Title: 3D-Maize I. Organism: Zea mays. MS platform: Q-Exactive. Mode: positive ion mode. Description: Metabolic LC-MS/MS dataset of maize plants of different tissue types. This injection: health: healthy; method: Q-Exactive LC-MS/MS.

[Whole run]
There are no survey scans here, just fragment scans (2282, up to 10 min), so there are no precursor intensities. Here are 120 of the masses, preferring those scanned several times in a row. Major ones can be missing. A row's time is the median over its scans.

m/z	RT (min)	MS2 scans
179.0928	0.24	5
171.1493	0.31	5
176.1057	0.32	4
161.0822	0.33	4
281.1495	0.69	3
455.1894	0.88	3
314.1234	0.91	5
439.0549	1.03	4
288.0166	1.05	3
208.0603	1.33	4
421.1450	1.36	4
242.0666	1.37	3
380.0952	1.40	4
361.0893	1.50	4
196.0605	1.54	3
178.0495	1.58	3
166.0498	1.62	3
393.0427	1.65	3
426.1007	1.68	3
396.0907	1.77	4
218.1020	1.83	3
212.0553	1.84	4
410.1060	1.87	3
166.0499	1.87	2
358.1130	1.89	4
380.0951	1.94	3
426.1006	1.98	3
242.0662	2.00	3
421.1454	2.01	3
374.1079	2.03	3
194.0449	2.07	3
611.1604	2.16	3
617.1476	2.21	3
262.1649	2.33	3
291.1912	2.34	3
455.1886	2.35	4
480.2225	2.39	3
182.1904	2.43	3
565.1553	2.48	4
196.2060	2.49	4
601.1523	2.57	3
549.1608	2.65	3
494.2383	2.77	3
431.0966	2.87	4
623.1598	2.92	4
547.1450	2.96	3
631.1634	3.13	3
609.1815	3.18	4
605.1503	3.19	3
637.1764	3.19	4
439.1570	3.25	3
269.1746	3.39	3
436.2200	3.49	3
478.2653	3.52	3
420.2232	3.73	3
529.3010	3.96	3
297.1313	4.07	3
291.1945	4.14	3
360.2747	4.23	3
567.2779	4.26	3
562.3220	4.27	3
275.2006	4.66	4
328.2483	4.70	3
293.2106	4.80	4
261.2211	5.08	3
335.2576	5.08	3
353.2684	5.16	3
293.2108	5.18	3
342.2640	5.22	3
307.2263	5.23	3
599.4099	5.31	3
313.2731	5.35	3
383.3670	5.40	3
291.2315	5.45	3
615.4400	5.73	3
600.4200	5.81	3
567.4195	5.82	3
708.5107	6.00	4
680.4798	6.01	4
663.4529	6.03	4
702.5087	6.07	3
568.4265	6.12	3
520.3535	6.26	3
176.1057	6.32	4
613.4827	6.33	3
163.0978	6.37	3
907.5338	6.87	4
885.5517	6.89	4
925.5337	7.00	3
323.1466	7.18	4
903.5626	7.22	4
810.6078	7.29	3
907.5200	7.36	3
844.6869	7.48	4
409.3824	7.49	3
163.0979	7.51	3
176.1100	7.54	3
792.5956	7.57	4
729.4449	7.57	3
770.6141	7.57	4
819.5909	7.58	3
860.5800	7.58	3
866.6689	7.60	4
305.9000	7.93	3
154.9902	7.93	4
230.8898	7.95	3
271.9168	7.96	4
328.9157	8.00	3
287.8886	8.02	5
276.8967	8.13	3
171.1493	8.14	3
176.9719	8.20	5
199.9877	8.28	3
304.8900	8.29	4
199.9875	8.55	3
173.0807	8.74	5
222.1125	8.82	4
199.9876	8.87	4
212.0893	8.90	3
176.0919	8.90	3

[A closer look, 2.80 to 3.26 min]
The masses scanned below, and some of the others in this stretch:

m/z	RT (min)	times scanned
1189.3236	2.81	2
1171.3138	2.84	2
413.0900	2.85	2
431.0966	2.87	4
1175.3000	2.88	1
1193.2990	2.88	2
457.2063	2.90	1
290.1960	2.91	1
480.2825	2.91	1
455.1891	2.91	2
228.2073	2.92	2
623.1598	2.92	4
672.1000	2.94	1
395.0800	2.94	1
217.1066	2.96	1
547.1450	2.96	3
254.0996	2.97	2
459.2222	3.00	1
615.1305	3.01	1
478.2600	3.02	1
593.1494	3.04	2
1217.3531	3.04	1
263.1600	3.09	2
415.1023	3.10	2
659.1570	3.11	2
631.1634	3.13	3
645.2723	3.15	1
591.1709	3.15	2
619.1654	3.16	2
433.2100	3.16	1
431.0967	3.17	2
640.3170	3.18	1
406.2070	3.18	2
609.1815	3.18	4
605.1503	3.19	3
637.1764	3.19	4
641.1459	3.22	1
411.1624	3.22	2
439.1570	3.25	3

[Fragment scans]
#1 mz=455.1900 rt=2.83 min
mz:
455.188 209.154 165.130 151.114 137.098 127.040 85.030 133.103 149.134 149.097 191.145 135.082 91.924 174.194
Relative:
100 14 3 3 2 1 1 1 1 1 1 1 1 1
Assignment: Best ion formula, uncertain: C20H32NaO10+. This ion alone may not settle the call.
Peak formulas, by exact mass:
85.030 = C4H5O2+
149.097 = C10H13O+
209.154 = C13H21O2+
455.188 = C20H32NaO10+ precursor

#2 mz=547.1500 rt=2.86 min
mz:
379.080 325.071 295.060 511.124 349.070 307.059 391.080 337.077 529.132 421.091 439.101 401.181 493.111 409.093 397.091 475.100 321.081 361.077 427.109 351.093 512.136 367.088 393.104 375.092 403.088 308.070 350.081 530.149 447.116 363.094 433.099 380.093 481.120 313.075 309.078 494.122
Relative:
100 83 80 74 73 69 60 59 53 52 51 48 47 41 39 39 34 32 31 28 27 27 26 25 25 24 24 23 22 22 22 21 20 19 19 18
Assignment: Mass differences fit C6H12O6 to 367.088. No formula scored well. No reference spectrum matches.

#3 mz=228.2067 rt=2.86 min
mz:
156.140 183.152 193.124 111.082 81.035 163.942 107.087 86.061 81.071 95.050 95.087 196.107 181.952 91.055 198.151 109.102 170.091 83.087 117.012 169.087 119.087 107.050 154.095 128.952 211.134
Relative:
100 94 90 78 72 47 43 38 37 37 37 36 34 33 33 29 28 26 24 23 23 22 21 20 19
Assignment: Best ion formula, uncertain: C12H26N3O+. This scan alone may not settle the call.

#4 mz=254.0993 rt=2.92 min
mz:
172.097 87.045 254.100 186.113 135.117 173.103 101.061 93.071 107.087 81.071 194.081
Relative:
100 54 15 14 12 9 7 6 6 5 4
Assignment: [M+Na]+ of C10H17NO5; best candidate, uncertain: 2-[acetyl(2-acetyloxyethyl)amino]ethyl acetate, CC(=O)OCCN(CCOC(C)=O)C(C)=O. Likely class: Carboxylic acids and derivatives.
Structure candidates for C10H17NO5 [M+Na]+, most likely first:
2-[acetyl(2-acetyloxyethyl)amino]ethyl acetate, CC(=O)OCCN(CCOC(C)=O)C(C)=O (64%)
something else (36%)
Peak formulas, by exact mass:
81.071 = C6H9+
87.045 = C4H7O2+
172.097 = C8H14NO3+
186.113 = C9H16NO3+
254.100 = C10H17NNaO5+ precursor

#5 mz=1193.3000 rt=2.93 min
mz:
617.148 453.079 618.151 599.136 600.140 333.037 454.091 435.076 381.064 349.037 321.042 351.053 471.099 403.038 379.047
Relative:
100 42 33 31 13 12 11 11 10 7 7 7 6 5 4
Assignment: Best ion formula, uncertain: C54H58NaO29+. This ion alone may not settle the call. Some main peaks are unassigned, so the spectrum may be mixed.

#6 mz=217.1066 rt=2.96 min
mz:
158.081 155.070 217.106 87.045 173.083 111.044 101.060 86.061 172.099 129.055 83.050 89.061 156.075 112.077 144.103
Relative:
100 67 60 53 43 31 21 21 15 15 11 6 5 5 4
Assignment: Low-mass fragments fit 129.055 C6H9O3+, 111.044 C6H7O2+, 101.060 C5H9O2+, 87.045 C4H7O2+, 86.061 C4H8NO+, 83.050 C5H7O+. No formula scored well. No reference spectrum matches.

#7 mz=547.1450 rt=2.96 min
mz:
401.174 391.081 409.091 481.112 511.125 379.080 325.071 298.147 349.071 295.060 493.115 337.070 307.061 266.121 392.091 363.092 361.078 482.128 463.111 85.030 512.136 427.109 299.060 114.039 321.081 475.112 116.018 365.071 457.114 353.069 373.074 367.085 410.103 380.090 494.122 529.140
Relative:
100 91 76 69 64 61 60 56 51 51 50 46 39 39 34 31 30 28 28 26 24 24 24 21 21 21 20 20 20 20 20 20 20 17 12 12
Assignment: Ion formula C26H27O13+; adduct and structure open.
Peak formulas, by exact mass:
295.060 = C17H11O5+
299.060 = C9H15O11+
307.061 = C18H11O5+
325.071 = C18H13O6+
337.070 = C19H13O6+
349.071 = C20H13O6+
361.078 = C14H17O11+
363.092 = C14H19O11+
365.071 = C13H17O12+
379.080 = C21H15O7+
380.090 = C21H16O7+•
392.091 = C22H16O7+•
457.114 = C23H21O10+
481.112 = C25H21O10+
493.115 = C26H21O10+
494.122 = C26H22O10+•
511.125 = C26H23O11+

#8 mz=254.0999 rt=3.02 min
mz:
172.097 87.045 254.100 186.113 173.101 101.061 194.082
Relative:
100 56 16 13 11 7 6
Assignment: [M+Na]+ of C10H17NO5; best candidate, uncertain: 2-[acetyl(2-acetyloxyethyl)amino]ethyl acetate, CC(=O)OCCN(CCOC(C)=O)C(C)=O.
Structure candidates for C10H17NO5 [M+Na]+, most likely first:
2-[acetyl(2-acetyloxyethyl)amino]ethyl acetate, CC(=O)OCCN(CCOC(C)=O)C(C)=O (65%)
something else (35%)
Peak formulas, by exact mass:
87.045 = C4H7O2+
172.097 = C8H14NO3+
186.113 = C9H16NO3+
194.082 = C10H12NO3+
254.100 = C10H17NNaO5+ precursor

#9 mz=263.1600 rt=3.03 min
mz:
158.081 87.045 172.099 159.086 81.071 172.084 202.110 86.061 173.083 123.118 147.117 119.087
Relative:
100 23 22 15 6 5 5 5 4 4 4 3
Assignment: Best ion formula, uncertain: C11H23N2O5+. This ion alone may not settle the call.
Peak formulas, by exact mass:
81.071 = C6H9+
86.061 = C4H8NO+
158.081 = C7H12NO3+

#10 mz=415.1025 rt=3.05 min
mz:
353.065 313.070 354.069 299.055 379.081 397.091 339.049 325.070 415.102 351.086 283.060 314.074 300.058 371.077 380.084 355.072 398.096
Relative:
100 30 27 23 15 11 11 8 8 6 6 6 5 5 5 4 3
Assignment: Ion C21H19O9+, likely [M+H]+ of C21H18O9; structure open.
Structure candidates for C21H18O9 [M+H]+, most likely first:
CC1OC(c2c(O)cc(O)c3c(=O)cc(-c4ccc(O)c(O)c4)oc23)CC(=O)C1O (10%)
something else (90%)
Peak formulas, by exact mass:
283.060 = C16H11O5+
299.055 = C16H11O6+
313.070 = C17H13O6+
325.070 = C18H13O6+
351.086 = C20H15O6+
353.065 = C19H13O7+
371.077 = C19H15O8+
379.081 = C21H15O7+
397.091 = C21H17O8+
415.102 = C21H19O9+ precursor

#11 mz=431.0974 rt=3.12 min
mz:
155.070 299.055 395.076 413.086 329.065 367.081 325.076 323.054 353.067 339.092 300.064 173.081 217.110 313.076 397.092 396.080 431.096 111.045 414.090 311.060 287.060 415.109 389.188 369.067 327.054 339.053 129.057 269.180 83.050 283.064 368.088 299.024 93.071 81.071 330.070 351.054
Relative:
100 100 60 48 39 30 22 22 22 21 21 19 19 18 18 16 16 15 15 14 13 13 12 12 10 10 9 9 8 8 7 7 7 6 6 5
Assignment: Ion C21H19O10+, likely [M+H]+ of C21H18O10; structure open. Likely class: Flavonoids.
Structure candidates for C21H18O10 [M+H]+, most likely first:
Derhamnosylmaysin, CC1OC(c2c(O)cc3oc(-c4ccc(O)c(O)c4)cc(=O)c3c2O)C(O)C(O)C1=O (12%)
something else (88%)
Peak formulas, by exact mass:
81.071 = C6H9+
83.050 = C5H7O+
111.045 = C6H7O2+
155.070 = C8H11O3+
299.055 = C16H11O6+
300.064 = C16H12O6+•
323.054 = C18H11O6+
329.065 = C17H13O7+
353.067 = C19H13O7+
367.081 = C20H15O7+
395.076 = C21H15O8+
413.086 = C21H17O9+
431.096 = C21H19O10+ precursor

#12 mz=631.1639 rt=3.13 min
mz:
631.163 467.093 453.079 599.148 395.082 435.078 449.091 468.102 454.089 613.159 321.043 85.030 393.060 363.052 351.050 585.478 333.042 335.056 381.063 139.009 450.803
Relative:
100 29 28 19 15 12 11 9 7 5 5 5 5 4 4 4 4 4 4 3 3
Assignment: Ion formula C28H32NaO15+; adduct and structure open.
Peak formulas, by exact mass:
321.043 = C9H14NaO11+
333.042 = C10H14NaO11+
335.056 = C19H11O6+
381.063 = C20H13O8+
393.060 = C19H14NaO8+
435.078 = C16H19O14+
449.091 = C15H22NaO14+
453.079 = C21H18NaO10+
454.089 = C21H19NaO10+•
468.102 = C22H21NaO10+•
631.163 = C28H32NaO15+ precursor

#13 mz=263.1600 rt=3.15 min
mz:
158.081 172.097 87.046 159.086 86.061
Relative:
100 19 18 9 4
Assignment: Best ion formula, uncertain: C11H23N2O5+.
Structure candidates, most likely first:
NCCOCCOCCNC(=O)CCCC(=O)O as [M+H]+ (6%)
2-(butanoylamino)-5-ethoxy-5-oxopentanoic acid, CCCC(=O)NC(CCC(=O)OCC)C(=O)O as [M+NH4]+ (6%)
something else (88%)
Peak formulas, by exact mass:
158.081 = C7H12NO3+
172.097 = C8H14NO3+

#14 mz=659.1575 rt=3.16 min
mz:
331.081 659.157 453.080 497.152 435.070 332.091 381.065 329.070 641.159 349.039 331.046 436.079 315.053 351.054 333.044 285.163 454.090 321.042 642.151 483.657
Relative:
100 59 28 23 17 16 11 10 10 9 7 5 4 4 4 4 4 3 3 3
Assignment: Best ion formula, uncertain: C29H32NaO16+.
Peak formulas, by exact mass:
315.053 = C7H16NaO12+
329.070 = C8H18NaO12+
331.046 = C16H11O8+
332.091 = C17H16O7+•
349.039 = C10H14NaO12+
381.065 = C11H18NaO13+
435.070 = C21H16NaO9+
453.080 = C21H18NaO10+
659.157 = C29H32NaO16+ precursor

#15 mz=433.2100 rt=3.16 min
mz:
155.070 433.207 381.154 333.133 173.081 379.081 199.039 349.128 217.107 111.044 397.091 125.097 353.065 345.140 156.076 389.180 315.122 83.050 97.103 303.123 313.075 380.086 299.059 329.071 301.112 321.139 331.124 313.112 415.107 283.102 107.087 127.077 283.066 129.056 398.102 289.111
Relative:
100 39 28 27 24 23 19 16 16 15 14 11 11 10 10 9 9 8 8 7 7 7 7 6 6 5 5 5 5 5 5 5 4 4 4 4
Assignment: Low-mass fragments fit 125.097 C8H13O+, 111.044 C6H7O2+, 83.050 C5H7O+. No formula scored well. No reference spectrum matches.

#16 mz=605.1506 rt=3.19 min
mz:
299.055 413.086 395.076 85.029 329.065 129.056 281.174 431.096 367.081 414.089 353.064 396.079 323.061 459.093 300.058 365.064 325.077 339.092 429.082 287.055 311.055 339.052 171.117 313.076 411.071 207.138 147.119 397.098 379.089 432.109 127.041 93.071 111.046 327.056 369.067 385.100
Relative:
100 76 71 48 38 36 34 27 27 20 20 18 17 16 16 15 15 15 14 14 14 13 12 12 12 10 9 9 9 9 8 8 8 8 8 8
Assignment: Ion C28H29O15+, likely [M+H]+ of C28H28O15; structure open.
Peak formulas, by exact mass:
85.029 = C4H5O2+
171.117 = C13H15+
207.138 = C13H19O2+
287.055 = C15H11O6+
299.055 = C16H11O6+
311.055 = C17H11O6+
313.076 = C10H17O11+
323.061 = C11H15O11+
325.077 = C11H17O11+
327.056 = C10H15O12+
329.065 = C17H13O7+
339.092 = C12H19O11+
367.081 = C20H15O7+
369.067 = C12H17O13+
379.089 = C14H19O12+
385.100 = C13H21O13+
395.076 = C21H15O8+
397.098 = C14H21O13+
411.071 = C21H15O9+
413.086 = C21H17O9+
429.082 = C21H17O10+
459.093 = C22H19O11+

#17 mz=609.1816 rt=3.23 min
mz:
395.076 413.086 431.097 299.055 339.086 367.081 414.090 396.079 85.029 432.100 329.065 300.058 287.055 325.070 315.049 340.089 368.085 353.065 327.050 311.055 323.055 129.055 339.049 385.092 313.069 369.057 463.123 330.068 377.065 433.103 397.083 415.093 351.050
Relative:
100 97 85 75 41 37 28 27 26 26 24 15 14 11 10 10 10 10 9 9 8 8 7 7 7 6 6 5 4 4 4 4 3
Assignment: Ion C28H33O15+, likely [M+H]+ of C28H32O15; structure open.
Peak formulas, by exact mass:
85.029 = C4H5O2+
129.055 = C6H9O3+
287.055 = C15H11O6+
299.055 = C16H11O6+
311.055 = C17H11O6+
315.049 = C16H11O7+
323.055 = C18H11O6+
325.070 = C18H13O6+
327.050 = C17H11O7+
329.065 = C17H13O7+
339.049 = C18H11O7+
339.086 = C19H15O6+
353.065 = C19H13O7+
367.081 = C20H15O7+
385.092 = C20H17O8+
413.086 = C21H17O9+
431.097 = C21H19O10+
463.123 = C22H23O11+

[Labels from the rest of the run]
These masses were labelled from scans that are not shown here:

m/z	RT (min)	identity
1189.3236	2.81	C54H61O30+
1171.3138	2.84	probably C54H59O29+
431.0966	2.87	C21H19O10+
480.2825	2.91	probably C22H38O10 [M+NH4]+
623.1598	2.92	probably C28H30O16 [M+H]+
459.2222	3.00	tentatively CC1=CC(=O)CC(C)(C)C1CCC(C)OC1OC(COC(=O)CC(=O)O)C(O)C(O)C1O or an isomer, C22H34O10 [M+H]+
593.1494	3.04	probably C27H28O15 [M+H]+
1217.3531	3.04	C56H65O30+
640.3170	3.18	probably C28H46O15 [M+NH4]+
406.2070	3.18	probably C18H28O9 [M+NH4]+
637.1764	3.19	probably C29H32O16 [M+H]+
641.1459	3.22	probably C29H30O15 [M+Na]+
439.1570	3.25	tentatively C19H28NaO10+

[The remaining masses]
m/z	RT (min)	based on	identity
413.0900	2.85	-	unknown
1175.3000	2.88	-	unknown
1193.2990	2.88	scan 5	tentatively C54H58NaO29+ (the spectrum may be mixed)
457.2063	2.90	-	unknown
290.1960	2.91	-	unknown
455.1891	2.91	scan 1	tentatively C20H32NaO10+
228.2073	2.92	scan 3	tentatively C12H26N3O+
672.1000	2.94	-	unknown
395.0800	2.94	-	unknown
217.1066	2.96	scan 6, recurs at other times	unknown (perhaps background, or a peak's tail)
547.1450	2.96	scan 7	C26H27O13+
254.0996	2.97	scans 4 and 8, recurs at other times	tentatively 2-[acetyl(2-acetyloxyethyl)amino]ethyl acetate, C10H17NO5 [M+Na]+, usually a lab contaminant (perhaps background, or a peak's tail)
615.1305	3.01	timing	probably [M+Na]+ of the molecule that gives 593.1494 (C27H28O15)
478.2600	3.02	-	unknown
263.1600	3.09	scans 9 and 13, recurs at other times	tentatively C11H23N2O5+ (perhaps background, or a peak's tail)
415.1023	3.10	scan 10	probably C21H18O9 [M+H]+
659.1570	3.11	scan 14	tentatively C29H32NaO16+
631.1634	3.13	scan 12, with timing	probably [M+Na]+ of the molecule that gives 609.1815 (C28H32O15)
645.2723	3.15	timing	probably [M+Na]+ of the molecule that gives 640.3170 (C28H46O15)
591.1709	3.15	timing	probably [M+H-H2O]+ of the molecule that gives 609.1815 (C28H32O15)
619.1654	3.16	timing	probably [M+H-H2O]+ of the molecule that gives 637.1764 (C29H32O16)
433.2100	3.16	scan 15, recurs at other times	unknown (perhaps background, or a peak's tail)
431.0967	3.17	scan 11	probably C21H18O10 [M+H]+
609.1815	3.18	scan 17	probably C28H32O15 [M+H]+
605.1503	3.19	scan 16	probably C28H28O15 [M+H]+
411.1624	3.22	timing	probably [M+Na]+ of the molecule that gives 406.2070 (C18H28O9)

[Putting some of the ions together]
- At 3.04 min, 2 masses probably come from one molecule, C27H28O15: 593.1494 [M+H]+ and 615.1305 [M+Na]+.
- At 3.18 min, 2 masses probably come from one molecule, C28H46O15: 640.3170 [M+NH4]+ and 645.2723 [M+Na]+.
- At 3.18 min, 2 masses probably come from one molecule, C18H28O9: 406.2070 [M+NH4]+ and 411.1624 [M+Na]+.
- At 3.18 min, 3 masses probably come from one molecule, C28H32O15: 609.1815 [M+H]+, 631.1634 [M+Na]+ and 591.1709 [M+H-H2O]+.
- At 3.19 min, 2 masses probably come from one molecule, C29H32O16: 637.1764 [M+H]+ and 619.1654 [M+H-H2O]+.